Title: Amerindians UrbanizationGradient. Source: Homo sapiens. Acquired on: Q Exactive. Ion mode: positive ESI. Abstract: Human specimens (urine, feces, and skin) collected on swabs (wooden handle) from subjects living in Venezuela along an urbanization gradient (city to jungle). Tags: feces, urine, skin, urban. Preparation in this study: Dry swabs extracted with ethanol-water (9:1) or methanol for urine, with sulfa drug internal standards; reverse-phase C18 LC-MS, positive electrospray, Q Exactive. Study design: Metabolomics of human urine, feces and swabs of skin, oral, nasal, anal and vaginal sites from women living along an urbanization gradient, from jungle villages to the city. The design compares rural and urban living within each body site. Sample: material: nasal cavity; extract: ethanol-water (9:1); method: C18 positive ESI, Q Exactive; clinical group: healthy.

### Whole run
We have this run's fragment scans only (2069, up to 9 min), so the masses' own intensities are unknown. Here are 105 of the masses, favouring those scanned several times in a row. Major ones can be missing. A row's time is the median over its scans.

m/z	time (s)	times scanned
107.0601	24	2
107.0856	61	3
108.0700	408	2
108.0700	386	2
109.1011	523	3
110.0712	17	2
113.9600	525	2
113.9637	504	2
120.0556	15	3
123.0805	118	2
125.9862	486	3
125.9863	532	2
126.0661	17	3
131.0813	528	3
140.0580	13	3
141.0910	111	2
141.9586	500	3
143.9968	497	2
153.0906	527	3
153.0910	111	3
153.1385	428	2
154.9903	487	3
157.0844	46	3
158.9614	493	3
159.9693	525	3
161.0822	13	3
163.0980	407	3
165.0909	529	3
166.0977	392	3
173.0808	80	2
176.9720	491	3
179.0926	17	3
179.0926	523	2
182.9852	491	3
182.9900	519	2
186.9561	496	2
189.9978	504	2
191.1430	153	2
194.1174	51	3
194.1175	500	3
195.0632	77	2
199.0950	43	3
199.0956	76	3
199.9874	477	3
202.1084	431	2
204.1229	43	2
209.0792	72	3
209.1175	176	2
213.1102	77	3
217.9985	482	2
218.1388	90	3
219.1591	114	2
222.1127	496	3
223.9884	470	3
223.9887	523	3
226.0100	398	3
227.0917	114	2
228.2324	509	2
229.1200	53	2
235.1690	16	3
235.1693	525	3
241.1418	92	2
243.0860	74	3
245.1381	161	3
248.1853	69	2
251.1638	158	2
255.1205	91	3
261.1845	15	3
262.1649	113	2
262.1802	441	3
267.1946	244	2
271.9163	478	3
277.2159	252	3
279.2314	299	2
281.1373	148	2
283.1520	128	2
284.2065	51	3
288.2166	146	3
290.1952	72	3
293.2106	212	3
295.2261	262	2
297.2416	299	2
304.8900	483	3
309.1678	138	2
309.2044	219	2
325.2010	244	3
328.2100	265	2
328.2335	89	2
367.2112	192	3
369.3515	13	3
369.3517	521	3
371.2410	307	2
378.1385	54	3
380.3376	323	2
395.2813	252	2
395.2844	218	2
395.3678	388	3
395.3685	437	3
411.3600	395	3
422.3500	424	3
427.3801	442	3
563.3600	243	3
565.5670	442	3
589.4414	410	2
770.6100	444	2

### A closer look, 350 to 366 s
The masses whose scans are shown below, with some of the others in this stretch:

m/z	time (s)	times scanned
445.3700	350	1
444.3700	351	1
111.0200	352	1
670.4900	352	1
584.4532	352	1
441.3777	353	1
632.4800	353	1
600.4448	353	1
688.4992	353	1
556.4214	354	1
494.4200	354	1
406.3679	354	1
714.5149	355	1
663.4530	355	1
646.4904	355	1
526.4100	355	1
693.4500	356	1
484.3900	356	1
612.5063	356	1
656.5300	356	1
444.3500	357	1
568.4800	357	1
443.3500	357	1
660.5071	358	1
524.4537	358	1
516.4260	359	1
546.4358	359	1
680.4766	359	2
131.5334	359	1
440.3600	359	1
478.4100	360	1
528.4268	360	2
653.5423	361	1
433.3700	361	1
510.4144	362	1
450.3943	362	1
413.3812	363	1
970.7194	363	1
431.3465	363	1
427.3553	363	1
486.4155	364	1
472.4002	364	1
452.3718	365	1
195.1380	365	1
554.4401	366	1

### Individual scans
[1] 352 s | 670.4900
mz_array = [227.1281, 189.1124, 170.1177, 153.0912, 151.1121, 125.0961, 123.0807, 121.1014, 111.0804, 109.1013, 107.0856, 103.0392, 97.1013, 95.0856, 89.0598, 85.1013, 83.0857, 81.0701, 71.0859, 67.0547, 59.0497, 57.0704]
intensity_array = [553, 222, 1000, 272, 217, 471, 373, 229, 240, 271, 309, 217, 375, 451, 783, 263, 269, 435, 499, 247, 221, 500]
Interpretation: Composition C37H68NO9+; not identified further. This ion alone may not settle the call. Estimated probability 0.91.
Annotated peaks: m/z 227.1281 C12H19O4+; m/z 189.1124 C9H17O4+; m/z 170.1177 C9H16NO2+; m/z 153.0912 C9H13O2+; m/z 151.1121 C10H15O+; m/z 111.0804 C7H11O+; m/z 109.1013 C8H13+; m/z 107.0856 C8H11+; m/z 103.0392 C4H7O3+; m/z 97.1013 C7H13+; m/z 95.0856 C7H11+; m/z 85.1013 C6H13+; m/z 83.0857 C6H11+; m/z 81.0701 C6H9+; m/z 71.0859 C5H11+; m/z 67.0547 C5H7+; m/z 59.0497 C3H7O+; m/z 57.0704 C4H9+

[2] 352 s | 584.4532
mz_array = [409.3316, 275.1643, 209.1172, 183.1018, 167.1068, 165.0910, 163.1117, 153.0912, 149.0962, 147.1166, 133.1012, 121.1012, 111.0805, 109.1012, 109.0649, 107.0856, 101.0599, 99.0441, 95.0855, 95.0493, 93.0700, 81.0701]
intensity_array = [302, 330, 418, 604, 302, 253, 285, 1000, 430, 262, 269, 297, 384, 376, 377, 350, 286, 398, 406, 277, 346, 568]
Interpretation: Likely formula C33H58O7 ([M+NH4]+, ion C33H62NO7+). Estimated probability 0.88.
Annotated peaks: m/z 409.3316 C25H45O4+ (C8H17NO3 lost); m/z 275.1643 C17H23O3+; m/z 209.1172 C12H17O3+; m/z 183.1018 C10H15O3+; m/z 167.1068 C10H15O2+; m/z 165.0910 C10H13O2+; m/z 163.1117 C11H15O+; m/z 153.0912 C9H13O2+; m/z 149.0962 C10H13O+; m/z 147.1166 C11H15+; m/z 111.0805 C7H11O+; m/z 109.1012 C8H13+; m/z 109.0649 C7H9O+; m/z 107.0856 C8H11+; m/z 101.0599 C5H9O2+; m/z 99.0441 C5H7O2+; m/z 95.0855 C7H11+; m/z 95.0493 C6H7O+; m/z 93.0700 C7H9+; m/z 81.0701 C6H9+

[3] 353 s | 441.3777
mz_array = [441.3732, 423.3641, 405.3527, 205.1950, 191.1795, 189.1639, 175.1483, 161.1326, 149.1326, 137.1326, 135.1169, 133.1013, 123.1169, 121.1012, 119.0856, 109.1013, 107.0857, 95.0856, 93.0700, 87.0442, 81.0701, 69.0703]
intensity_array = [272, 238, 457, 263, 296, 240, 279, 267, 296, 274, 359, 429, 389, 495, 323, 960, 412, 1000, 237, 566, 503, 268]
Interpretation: Small ions: 161.1326 C12H17+, 149.1326 C11H17+, 137.1326 C10H17+, 135.1169 C10H15+, 123.1169 C9H15+, 119.0856 C9H11+, 109.1013 C8H13+, 107.0857 C8H11+, 95.0856 C7H11+, 93.0700 C7H9+, 87.0442 C4H7O2+, 81.0701 C6H9+, 69.0703 C5H9+. Ranked ion formulas (unconfirmed): C27H53O2S+ 0.16. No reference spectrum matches.

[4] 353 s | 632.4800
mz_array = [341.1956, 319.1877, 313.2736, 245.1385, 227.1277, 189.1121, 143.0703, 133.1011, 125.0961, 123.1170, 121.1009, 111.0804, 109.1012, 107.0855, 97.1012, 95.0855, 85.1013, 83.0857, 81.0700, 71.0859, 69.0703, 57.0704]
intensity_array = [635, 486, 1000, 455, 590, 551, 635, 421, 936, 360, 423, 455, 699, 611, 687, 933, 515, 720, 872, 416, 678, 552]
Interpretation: Small ions: 123.1170 C9H15+, 109.1012 C8H13+, 107.0855 C8H11+, 97.1012 C7H13+, 95.0855 C7H11+, 85.1013 C6H13+, 83.0857 C6H11+, 81.0700 C6H9+, 71.0859 C5H11+, 69.0703 C5H9+, 57.0704 C4H9+. No confident formula. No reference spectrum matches.

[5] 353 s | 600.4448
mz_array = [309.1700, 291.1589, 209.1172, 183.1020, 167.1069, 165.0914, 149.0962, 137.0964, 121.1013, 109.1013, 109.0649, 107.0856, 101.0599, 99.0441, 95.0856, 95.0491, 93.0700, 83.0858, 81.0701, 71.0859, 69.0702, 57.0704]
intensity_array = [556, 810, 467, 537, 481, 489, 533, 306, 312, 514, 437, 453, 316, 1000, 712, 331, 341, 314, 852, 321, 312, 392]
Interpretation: Likely formula C33H58O8 ([M+NH4]+, ion C33H62NO8+). This scan alone may not settle the call. Estimated probability 0.84.
Annotated peaks: m/z 309.1700 C17H25O5+; m/z 291.1589 C17H23O4+; m/z 209.1172 C12H17O3+; m/z 183.1020 C10H15O3+; m/z 167.1069 C10H15O2+; m/z 165.0914 C10H13O2+; m/z 149.0962 C10H13O+; m/z 137.0964 C9H13O+; m/z 109.1013 C8H13+; m/z 109.0649 C7H9O+; m/z 107.0856 C8H11+; m/z 101.0599 C5H9O2+; m/z 99.0441 C5H7O2+; m/z 95.0856 C7H11+; m/z 95.0491 C6H7O+; m/z 93.0700 C7H9+; m/z 83.0858 C6H11+; m/z 81.0701 C6H9+; m/z 71.0859 C5H11+; m/z 69.0702 C5H9+; m/z 57.0704 C4H9+

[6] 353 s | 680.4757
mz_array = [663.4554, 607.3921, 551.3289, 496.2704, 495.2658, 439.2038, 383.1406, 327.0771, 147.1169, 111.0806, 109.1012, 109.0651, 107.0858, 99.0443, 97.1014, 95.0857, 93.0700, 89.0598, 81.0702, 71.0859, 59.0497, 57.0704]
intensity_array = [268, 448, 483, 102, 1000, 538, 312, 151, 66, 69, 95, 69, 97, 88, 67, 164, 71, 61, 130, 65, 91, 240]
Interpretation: Likely Tris(2,4-di-tert-butylphenyl)phosphate, CC(C)(C)c1ccc(OP(=O)(Oc2ccc(C(C)(C)C)cc2C(C)(C)C)Oc2ccc(C(C)(C)C)cc2C(C)(C)C)c(C(C)(C)C)c1 (C42H63O4P, [M+NH4]+). Estimated probability 0.81. Likely class: Organic phosphoric acids and derivatives.
Chance of each structure for C42H63O4P [M+NH4]+: 81% Tris(2,4-di-tert-butylphenyl)phosphate, CC(C)(C)c1ccc(OP(=O)(Oc2ccc(C(C)(C)C)cc2C(C)(C)C)Oc2ccc(C(C)(C)C)cc2C(C)(C)C)c(C(C)(C)C)c1; 19% none of these
Annotated peaks: m/z 663.4554 C42H64O4P+ (NH3 lost); m/z 607.3921 C38H56O4P+ (C4H11N lost); m/z 551.3289 C34H48O4P+ (C8H19N lost); m/z 495.2658 C30H40O4P+ (C12H27N lost); m/z 439.2038 C26H32O4P+; m/z 383.1406 C22H24O4P+; m/z 327.0771 C18H16O4P+; m/z 147.1169 C11H15+; m/z 111.0806 C7H11O+; m/z 109.1012 C8H13+; m/z 109.0651 C7H9O+; m/z 107.0858 C8H11+; m/z 97.1014 C7H13+; m/z 95.0857 C7H11+; m/z 93.0700 C7H9+; m/z 81.0702 C6H9+; m/z 71.0859 C5H11+; m/z 59.0497 C3H7O+; m/z 57.0704 C4H9+ from *C(C)(C)C

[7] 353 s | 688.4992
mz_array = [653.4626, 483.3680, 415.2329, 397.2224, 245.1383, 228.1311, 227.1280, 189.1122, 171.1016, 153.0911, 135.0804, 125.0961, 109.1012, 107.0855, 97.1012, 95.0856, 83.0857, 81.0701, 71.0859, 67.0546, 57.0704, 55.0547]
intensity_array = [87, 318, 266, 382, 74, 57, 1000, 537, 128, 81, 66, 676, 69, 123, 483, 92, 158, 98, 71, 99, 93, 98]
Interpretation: Tentative composition C37H70NO10+.
Annotated peaks: m/z 653.4626 C37H65O9+ (H2O + NH3 lost); m/z 483.3680 C28H51O6+; m/z 415.2329 C21H35O8+; m/z 245.1383 C12H21O5+; m/z 227.1280 C12H19O4+; m/z 189.1122 C9H17O4+; m/z 171.1016 C9H15O3+; m/z 153.0911 C9H13O2+; m/z 135.0804 C9H11O+; m/z 109.1012 C8H13+; m/z 107.0855 C8H11+; m/z 97.1012 C7H13+; m/z 95.0856 C7H11+; m/z 83.0857 C6H11+; m/z 81.0701 C6H9+; m/z 71.0859 C5H11+; m/z 67.0546 C5H7+; m/z 57.0704 C4H9+; m/z 55.0547 C4H7+

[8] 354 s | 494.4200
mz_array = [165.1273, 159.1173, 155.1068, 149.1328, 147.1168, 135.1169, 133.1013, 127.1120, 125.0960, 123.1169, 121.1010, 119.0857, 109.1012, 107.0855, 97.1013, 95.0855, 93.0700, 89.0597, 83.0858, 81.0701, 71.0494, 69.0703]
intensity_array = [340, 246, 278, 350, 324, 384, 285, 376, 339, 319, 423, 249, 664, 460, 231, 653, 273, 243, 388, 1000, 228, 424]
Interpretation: Tentative composition C30H56NO4+. Estimated probability 0.64.
Chance of each structure for C30H52O4 [M+NH4]+: 8% CC(C)=CCCC(C)=CCCC(C)=CCCC(O)C1(C)CCC(C2(C)CCC(C(C)(C)O)O2)O1; 7% CC(C)=CCCC(C)=CCCC(C)(O)C1CCC(C2(C)CCC(C(C)(O)CCC=C(C)C)O2)O1; 85% none of these
Annotated peaks: m/z 165.1273 C11H17O+; m/z 159.1173 C12H15+; m/z 155.1068 C9H15O2+; m/z 149.1328 C11H17+; m/z 147.1168 C11H15+; m/z 135.1169 C10H15+; m/z 127.1120 C8H15O+; m/z 123.1169 C9H15+; m/z 119.0857 C9H11+; m/z 109.1012 C8H13+; m/z 107.0855 C8H11+; m/z 97.1013 C7H13+; m/z 95.0855 C7H11+; m/z 93.0700 C7H9+; m/z 83.0858 C6H11+; m/z 81.0701 C6H9+; m/z 71.0494 C4H7O+; m/z 69.0703 C5H9+

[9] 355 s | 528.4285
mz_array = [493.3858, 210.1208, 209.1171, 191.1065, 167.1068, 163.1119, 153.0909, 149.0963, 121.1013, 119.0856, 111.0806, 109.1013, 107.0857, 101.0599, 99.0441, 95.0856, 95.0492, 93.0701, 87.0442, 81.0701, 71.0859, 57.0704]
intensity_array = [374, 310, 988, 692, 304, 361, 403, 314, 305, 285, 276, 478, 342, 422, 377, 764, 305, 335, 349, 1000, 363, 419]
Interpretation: Tentative composition C30H58NO6+. Estimated probability 0.59.
Annotated peaks: m/z 209.1171 C12H17O3+; m/z 191.1065 C12H15O2+; m/z 167.1068 C10H15O2+; m/z 163.1119 C11H15O+; m/z 153.0909 C9H13O2+; m/z 149.0963 C10H13O+; m/z 119.0856 C9H11+; m/z 111.0806 C7H11O+; m/z 109.1013 C8H13+; m/z 107.0857 C8H11+; m/z 101.0599 C5H9O2+; m/z 99.0441 C5H7O2+; m/z 95.0856 C7H11+; m/z 95.0492 C6H7O+; m/z 93.0701 C7H9+; m/z 87.0442 C4H7O2+; m/z 81.0701 C6H9+; m/z 71.0859 C5H11+; m/z 57.0704 C4H9+

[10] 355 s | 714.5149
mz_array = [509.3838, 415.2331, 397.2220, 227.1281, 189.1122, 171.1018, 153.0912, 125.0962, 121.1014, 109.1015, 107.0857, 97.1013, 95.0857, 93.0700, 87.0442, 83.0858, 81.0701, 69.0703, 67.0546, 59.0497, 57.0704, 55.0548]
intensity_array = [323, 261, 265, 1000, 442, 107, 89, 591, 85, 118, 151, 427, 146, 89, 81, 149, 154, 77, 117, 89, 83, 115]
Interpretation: Tentative composition C39H72NO10+.
Annotated peaks: m/z 509.3838 C30H53O6+; m/z 415.2331 C21H35O8+; m/z 397.2220 C21H33O7+; m/z 227.1281 C12H19O4+; m/z 189.1122 C9H17O4+; m/z 171.1018 C9H15O3+; m/z 153.0912 C9H13O2+; m/z 109.1015 C8H13+; m/z 107.0857 C8H11+; m/z 97.1013 C7H13+; m/z 95.0857 C7H11+; m/z 93.0700 C7H9+; m/z 87.0442 C4H7O2+; m/z 83.0858 C6H11+; m/z 81.0701 C6H9+; m/z 69.0703 C5H9+; m/z 67.0546 C5H7+; m/z 59.0497 C3H7O+; m/z 57.0704 C4H9+; m/z 55.0548 C4H7+

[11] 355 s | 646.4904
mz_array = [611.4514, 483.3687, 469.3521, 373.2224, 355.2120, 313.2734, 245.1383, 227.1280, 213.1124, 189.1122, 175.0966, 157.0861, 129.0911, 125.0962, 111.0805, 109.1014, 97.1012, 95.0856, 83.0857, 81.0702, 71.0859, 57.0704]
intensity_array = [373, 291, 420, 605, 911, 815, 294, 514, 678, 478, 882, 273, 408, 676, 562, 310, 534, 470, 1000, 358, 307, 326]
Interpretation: Tentative composition C35H68NO9+.
Annotated peaks: m/z 611.4514 C35H63O8+ (H2O + NH3 lost); m/z 483.3687 C28H51O6+ (C7H17NO3 lost); m/z 469.3521 C27H49O6+ (C8H19NO3 lost); m/z 373.2224 C19H33O7+; m/z 355.2120 C19H31O6+; m/z 313.2734 C19H37O3+; m/z 245.1383 C12H21O5+; m/z 227.1280 C12H19O4+; m/z 213.1124 C11H17O4+; m/z 189.1122 C9H17O4+; m/z 175.0966 C8H15O4+; m/z 157.0861 C8H13O3+; m/z 129.0911 C7H13O2+; m/z 111.0805 C7H11O+; m/z 109.1014 C8H13+; m/z 97.1012 C7H13+; m/z 95.0856 C7H11+; m/z 83.0857 C6H11+; m/z 81.0702 C6H9+; m/z 71.0859 C5H11+; m/z 57.0704 C4H9+

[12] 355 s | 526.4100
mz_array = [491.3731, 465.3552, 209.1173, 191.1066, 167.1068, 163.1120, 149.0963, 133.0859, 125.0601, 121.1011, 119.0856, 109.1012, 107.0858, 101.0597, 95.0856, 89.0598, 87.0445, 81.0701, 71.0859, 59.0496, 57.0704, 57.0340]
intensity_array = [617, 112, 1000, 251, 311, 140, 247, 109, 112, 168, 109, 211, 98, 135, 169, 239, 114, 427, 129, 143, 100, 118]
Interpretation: Likely formula C30H52O6 ([M+NH4]+, ion C30H56NO6+). Estimated probability 0.76.
Annotated peaks: m/z 491.3731 C30H51O5+ (H2O + NH3 lost); m/z 465.3552 C28H49O5+ (C2H7NO lost); m/z 209.1173 C12H17O3+; m/z 191.1066 C12H15O2+; m/z 167.1068 C10H15O2+; m/z 163.1120 C11H15O+; m/z 149.0963 C10H13O+; m/z 125.0601 C7H9O2+; m/z 119.0856 C9H11+; m/z 109.1012 C8H13+; m/z 107.0858 C8H11+; m/z 101.0597 C5H9O2+; m/z 95.0856 C7H11+; m/z 87.0445 C4H7O2+; m/z 81.0701 C6H9+; m/z 71.0859 C5H11+; m/z 59.0496 C3H7O+; m/z 57.0704 C4H9+; m/z 57.0340 C3H5O+

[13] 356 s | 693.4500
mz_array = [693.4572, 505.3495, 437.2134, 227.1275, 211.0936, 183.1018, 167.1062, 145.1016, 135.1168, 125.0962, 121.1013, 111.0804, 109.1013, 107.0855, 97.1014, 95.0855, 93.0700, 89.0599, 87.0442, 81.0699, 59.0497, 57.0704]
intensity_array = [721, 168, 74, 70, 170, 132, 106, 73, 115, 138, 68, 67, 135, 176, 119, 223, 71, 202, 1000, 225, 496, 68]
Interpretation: Tentative composition C37H66NaO10+.
Annotated peaks: m/z 693.4572 precursor; m/z 505.3495 C28H50NaO6+ (C9H16O4 lost); m/z 437.2134 C21H34NaO8+; m/z 227.1275 C12H19O4+; m/z 211.0936 C9H16NaO4+; m/z 183.1018 C10H15O3+; m/z 167.1062 C10H15O2+; m/z 145.1016 C11H13+; m/z 135.1168 C10H15+; m/z 111.0804 C7H11O+; m/z 109.1013 C8H13+; m/z 107.0855 C8H11+; m/z 97.1014 C7H13+; m/z 95.0855 C7H11+; m/z 93.0700 C7H9+; m/z 87.0442 C4H7O2+; m/z 81.0699 C6H9+; m/z 59.0497 C3H7O+; m/z 57.0704 C4H9+

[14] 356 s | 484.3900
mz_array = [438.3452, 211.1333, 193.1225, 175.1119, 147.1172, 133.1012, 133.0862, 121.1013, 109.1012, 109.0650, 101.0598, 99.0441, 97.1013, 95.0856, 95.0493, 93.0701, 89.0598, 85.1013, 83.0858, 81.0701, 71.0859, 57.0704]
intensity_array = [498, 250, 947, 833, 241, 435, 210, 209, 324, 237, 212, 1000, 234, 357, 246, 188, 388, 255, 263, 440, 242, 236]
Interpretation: Small ions: 147.1172 C11H15+, 109.1012 C8H13+, 97.1013 C7H13+, 95.0856 C7H11+, 93.0701 C7H9+, 89.0598 C4H9O2+, 85.1013 C6H13+, 83.0858 C6H11+, 81.0701 C6H9+, 71.0859 C5H11+, 57.0704 C4H9+. No confident formula. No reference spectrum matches.

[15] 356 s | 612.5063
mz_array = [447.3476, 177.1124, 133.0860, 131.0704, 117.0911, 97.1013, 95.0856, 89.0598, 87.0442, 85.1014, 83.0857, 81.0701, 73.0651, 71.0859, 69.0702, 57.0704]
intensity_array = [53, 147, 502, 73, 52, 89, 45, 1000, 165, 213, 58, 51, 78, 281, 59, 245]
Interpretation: Likely formula C32H66O9 ([M+NH4]+, ion C32H70NO9+). Estimated probability 0.94. Likely class: Organooxygen compounds.
Chance of each structure for C32H66O9 [M+NH4]+: 59% CCCCCCCCCCCCOCCOCCOCCOCCOCCOCCOCCOCCOCCCC; 4% CCCCCCCCCCCCCCCCOCCOCCOCCOCCOCCOCCOCCOCCO; 37% none of these
Annotated peaks: m/z 131.0704 C6H11O3+; m/z 117.0911 C6H13O2+; m/z 97.1013 C7H13+; m/z 95.0856 C7H11+; m/z 87.0442 C4H7O2+; m/z 85.1014 C6H13+; m/z 83.0857 C6H11+; m/z 81.0701 C6H9+; m/z 73.0651 C4H9O+; m/z 71.0859 C5H11+; m/z 69.0702 C5H9+; m/z 57.0704 C4H9+

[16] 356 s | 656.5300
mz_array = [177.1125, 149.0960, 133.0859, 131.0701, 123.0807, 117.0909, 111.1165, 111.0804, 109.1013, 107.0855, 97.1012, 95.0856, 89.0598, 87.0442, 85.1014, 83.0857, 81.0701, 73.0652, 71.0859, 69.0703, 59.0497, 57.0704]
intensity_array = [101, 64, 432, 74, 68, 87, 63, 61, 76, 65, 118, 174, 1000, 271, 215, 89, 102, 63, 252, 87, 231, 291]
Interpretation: Tentatively CCCCCCCCCCCCCCCCOCCOCCOCCOCCOCCOCCOCCOCCOCCO or a related isomer (C34H70O10, [M+NH4]+). Estimated probability 0.68.
Annotated peaks: m/z 149.0960 C10H13O+; m/z 131.0701 C6H11O3+; m/z 117.0909 C6H13O2+; m/z 111.1165 C8H15+; m/z 111.0804 C7H11O+; m/z 109.1013 C8H13+; m/z 107.0855 C8H11+; m/z 97.1012 C7H13+; m/z 95.0856 C7H11+; m/z 87.0442 C4H7O2+; m/z 85.1014 C6H13+; m/z 83.0857 C6H11+; m/z 81.0701 C6H9+; m/z 73.0652 C4H9O+; m/z 71.0859 C5H11+; m/z 69.0703 C5H9+; m/z 59.0497 C3H7O+; m/z 57.0704 C4H9+

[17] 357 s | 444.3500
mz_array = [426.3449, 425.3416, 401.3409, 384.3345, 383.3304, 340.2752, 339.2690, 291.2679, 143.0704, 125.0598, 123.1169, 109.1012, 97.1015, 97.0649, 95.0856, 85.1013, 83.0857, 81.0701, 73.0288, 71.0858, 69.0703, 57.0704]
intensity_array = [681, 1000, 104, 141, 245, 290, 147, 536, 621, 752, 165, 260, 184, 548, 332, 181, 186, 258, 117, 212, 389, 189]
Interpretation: Small ions: 123.1169 C9H15+, 109.1012 C8H13+, 97.1015 C7H13+, 95.0856 C7H11+, 85.1013 C6H13+, 83.0857 C6H11+, 81.0701 C6H9+, 73.0288 C3H5O2+, 71.0858 C5H11+, 69.0703 C5H9+, 57.0704 C4H9+. No confident formula. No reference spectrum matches.

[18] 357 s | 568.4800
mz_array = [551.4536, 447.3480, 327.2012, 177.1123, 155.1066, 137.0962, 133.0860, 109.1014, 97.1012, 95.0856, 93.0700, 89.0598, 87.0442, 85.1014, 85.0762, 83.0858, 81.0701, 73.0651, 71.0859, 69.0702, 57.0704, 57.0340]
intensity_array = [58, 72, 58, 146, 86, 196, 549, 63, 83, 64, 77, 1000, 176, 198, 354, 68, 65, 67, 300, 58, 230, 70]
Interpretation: Tentatively CCCCCCCCCCCCCCCCOCCOCCOCCOCCOCCOCCOCCO or a related isomer (C30H62O8, [M+NH4]+). Estimated probability 0.51.
Chance of each structure for C30H62O8 [M+NH4]+: 38% CCCCCCCCCCCCCCCCOCCOCCOCCOCCOCCOCCOCCO; 62% none of these
Annotated peaks: m/z 551.4536 C30H63O8+ (NH3 lost); m/z 327.2012 C14H31O8+; m/z 155.1066 C9H15O2+; m/z 137.0962 C9H13O+; m/z 109.1014 C8H13+; m/z 97.1012 C7H13+; m/z 95.0856 C7H11+; m/z 93.0700 C7H9+; m/z 87.0442 C4H7O2+; m/z 85.1014 C6H13+; m/z 83.0858 C6H11+; m/z 81.0701 C6H9+; m/z 73.0651 C4H9O+; m/z 71.0859 C5H11+; m/z 69.0702 C5H9+; m/z 57.0704 C4H9+; m/z 57.0340 C3H5O+

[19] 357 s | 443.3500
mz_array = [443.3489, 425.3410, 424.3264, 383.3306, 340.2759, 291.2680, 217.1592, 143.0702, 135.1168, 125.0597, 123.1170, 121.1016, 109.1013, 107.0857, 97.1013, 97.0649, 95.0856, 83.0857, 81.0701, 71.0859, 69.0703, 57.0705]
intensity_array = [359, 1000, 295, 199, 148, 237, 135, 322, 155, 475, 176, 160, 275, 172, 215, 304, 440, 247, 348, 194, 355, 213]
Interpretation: Tentative composition C29H47O3+. This scan alone may not settle the call. Estimated probability 0.61.
Annotated peaks: m/z 443.3489 precursor; m/z 425.3410 C29H45O2+ (H2O lost); m/z 383.3306 C27H43O+ (C2H4O2 lost); m/z 340.2759 C24H36O+•; m/z 291.2680 C20H35O+ (C9H12O2 lost); m/z 217.1592 C15H21O+; m/z 143.0702 C7H11O3+; m/z 135.1168 C10H15+; m/z 125.0597 C7H9O2+; m/z 123.1170 C9H15+; m/z 109.1013 C8H13+; m/z 107.0857 C8H11+; m/z 97.1013 C7H13+; m/z 97.0649 C6H9O+; m/z 95.0856 C7H11+; m/z 83.0857 C6H11+; m/z 81.0701 C6H9+; m/z 71.0859 C5H11+; m/z 69.0703 C5H9+; m/z 57.0705 C4H9+

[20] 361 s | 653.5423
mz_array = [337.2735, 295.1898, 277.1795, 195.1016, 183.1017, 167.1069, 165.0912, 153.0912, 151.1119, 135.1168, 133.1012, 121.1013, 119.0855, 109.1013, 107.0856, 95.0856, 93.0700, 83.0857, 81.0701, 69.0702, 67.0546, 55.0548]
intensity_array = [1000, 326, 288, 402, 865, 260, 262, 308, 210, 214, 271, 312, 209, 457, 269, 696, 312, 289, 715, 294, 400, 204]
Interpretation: Small ions: 135.1168 C10H15+, 119.0855 C9H11+, 109.1013 C8H13+, 107.0856 C8H11+, 95.0856 C7H11+, 93.0700 C7H9+, 83.0857 C6H11+, 81.0701 C6H9+, 69.0702 C5H9+, 67.0546 C5H7+, 55.0548 C4H7+. No confident formula. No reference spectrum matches.

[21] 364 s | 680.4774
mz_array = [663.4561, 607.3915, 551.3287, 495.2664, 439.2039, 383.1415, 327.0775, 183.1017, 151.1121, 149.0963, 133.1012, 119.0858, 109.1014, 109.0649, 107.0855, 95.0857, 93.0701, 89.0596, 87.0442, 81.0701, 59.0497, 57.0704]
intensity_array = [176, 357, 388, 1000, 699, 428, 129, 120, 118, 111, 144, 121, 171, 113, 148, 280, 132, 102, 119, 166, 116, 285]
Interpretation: Tentatively Tris(2,4-di-tert-butylphenyl)phosphate, CC(C)(C)c1ccc(OP(=O)(Oc2ccc(C(C)(C)C)cc2C(C)(C)C)Oc2ccc(C(C)(C)C)cc2C(C)(C)C)c(C(C)(C)C)c1 (C42H63O4P, [M+NH4]+). This scan alone may not settle the call. Estimated probability 0.51.
Chance of each structure for C42H63O4P [M+NH4]+: 51% Tris(2,4-di-tert-butylphenyl)phosphate, CC(C)(C)c1ccc(OP(=O)(Oc2ccc(C(C)(C)C)cc2C(C)(C)C)Oc2ccc(C(C)(C)C)cc2C(C)(C)C)c(C(C)(C)C)c1; 49% none of these
Annotated peaks: m/z 663.4561 C42H64O4P+ (NH3 lost); m/z 607.3915 C38H56O4P+ (C4H11N lost); m/z 551.3287 C34H48O4P+ (C8H19N lost); m/z 495.2664 C30H40O4P+ (C12H27N lost); m/z 439.2039 C26H32O4P+; m/z 383.1415 C22H24O4P+; m/z 327.0775 C18H16O4P+; m/z 151.1121 C10H15O+; m/z 149.0963 C10H13O+; m/z 119.0858 C9H11+; m/z 109.1014 C8H13+; m/z 109.0649 C7H9O+; m/z 107.0855 C8H11+; m/z 95.0857 C7H11+; m/z 93.0701 C7H9+; m/z 81.0701 C6H9+; m/z 59.0497 C3H7O+; m/z 57.0704 C4H9+

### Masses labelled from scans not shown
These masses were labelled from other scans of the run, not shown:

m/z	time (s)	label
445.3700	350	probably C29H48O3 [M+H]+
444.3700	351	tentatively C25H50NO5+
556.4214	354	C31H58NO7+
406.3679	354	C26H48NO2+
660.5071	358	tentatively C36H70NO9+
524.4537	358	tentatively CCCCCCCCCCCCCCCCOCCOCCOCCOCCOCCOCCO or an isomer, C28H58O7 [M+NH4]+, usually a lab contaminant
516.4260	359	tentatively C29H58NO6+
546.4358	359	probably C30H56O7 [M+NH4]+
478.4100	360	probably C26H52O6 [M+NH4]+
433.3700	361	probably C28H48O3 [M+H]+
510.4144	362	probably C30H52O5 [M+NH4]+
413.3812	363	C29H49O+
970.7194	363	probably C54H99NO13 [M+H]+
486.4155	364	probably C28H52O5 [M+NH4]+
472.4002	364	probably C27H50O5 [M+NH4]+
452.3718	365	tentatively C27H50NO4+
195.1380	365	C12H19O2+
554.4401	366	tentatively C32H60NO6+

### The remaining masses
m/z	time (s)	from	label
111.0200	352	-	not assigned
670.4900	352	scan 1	probably C37H68NO9+
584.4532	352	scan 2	probably C33H58O7 [M+NH4]+
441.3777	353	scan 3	not assigned
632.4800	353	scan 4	not assigned
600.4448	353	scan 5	probably C33H58O8 [M+NH4]+
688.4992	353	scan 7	tentatively C37H70NO10+
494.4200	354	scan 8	tentatively C30H56NO4+
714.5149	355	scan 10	tentatively C39H72NO10+
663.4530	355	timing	probably [M+H]+ of the molecule that gives 680.4766 (likely Tris(2,4-di-tert-butylphenyl)phosphate), usually a lab contaminant
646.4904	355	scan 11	tentatively C35H68NO9+
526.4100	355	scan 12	probably C30H52O6 [M+NH4]+
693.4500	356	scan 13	tentatively C37H66NaO10+
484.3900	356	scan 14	not assigned
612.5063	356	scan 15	probably C32H66O9 [M+NH4]+, in a PEG-type series, so probably a contaminant
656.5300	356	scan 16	tentatively CCCCCCCCCCCCCCCCOCCOCCOCCOCCOCCOCCOCCOCCOCCO or an isomer, C34H70O10 [M+NH4]+, usually a lab contaminant
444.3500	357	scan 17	not assigned
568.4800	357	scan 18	tentatively CCCCCCCCCCCCCCCCOCCOCCOCCOCCOCCOCCOCCO or an isomer, C30H62O8 [M+NH4]+, usually a lab contaminant
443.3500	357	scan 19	tentatively C29H47O3+
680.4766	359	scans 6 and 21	likely Tris(2,4-di-tert-butylphenyl)phosphate, C42H63O4P [M+NH4]+, usually a lab contaminant
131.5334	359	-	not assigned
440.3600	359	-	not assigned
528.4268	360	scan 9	tentatively C30H58NO6+
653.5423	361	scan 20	not assigned
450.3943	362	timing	probably [M+NH4]+ of the molecule that gives 433.3700 (C28H48O3)
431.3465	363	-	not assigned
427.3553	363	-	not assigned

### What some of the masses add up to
- At 359 s, 2 masses probably come from one molecule, likely Tris(2,4-di-tert-butylphenyl)phosphate (C42H63O4P), usually a lab contaminant: 680.4766 [M+NH4]+ and 663.4530 [M+H]+.
- At 361 s, 2 masses probably come from one molecule, C28H48O3: 433.3700 [M+H]+ and 450.3943 [M+NH4]+.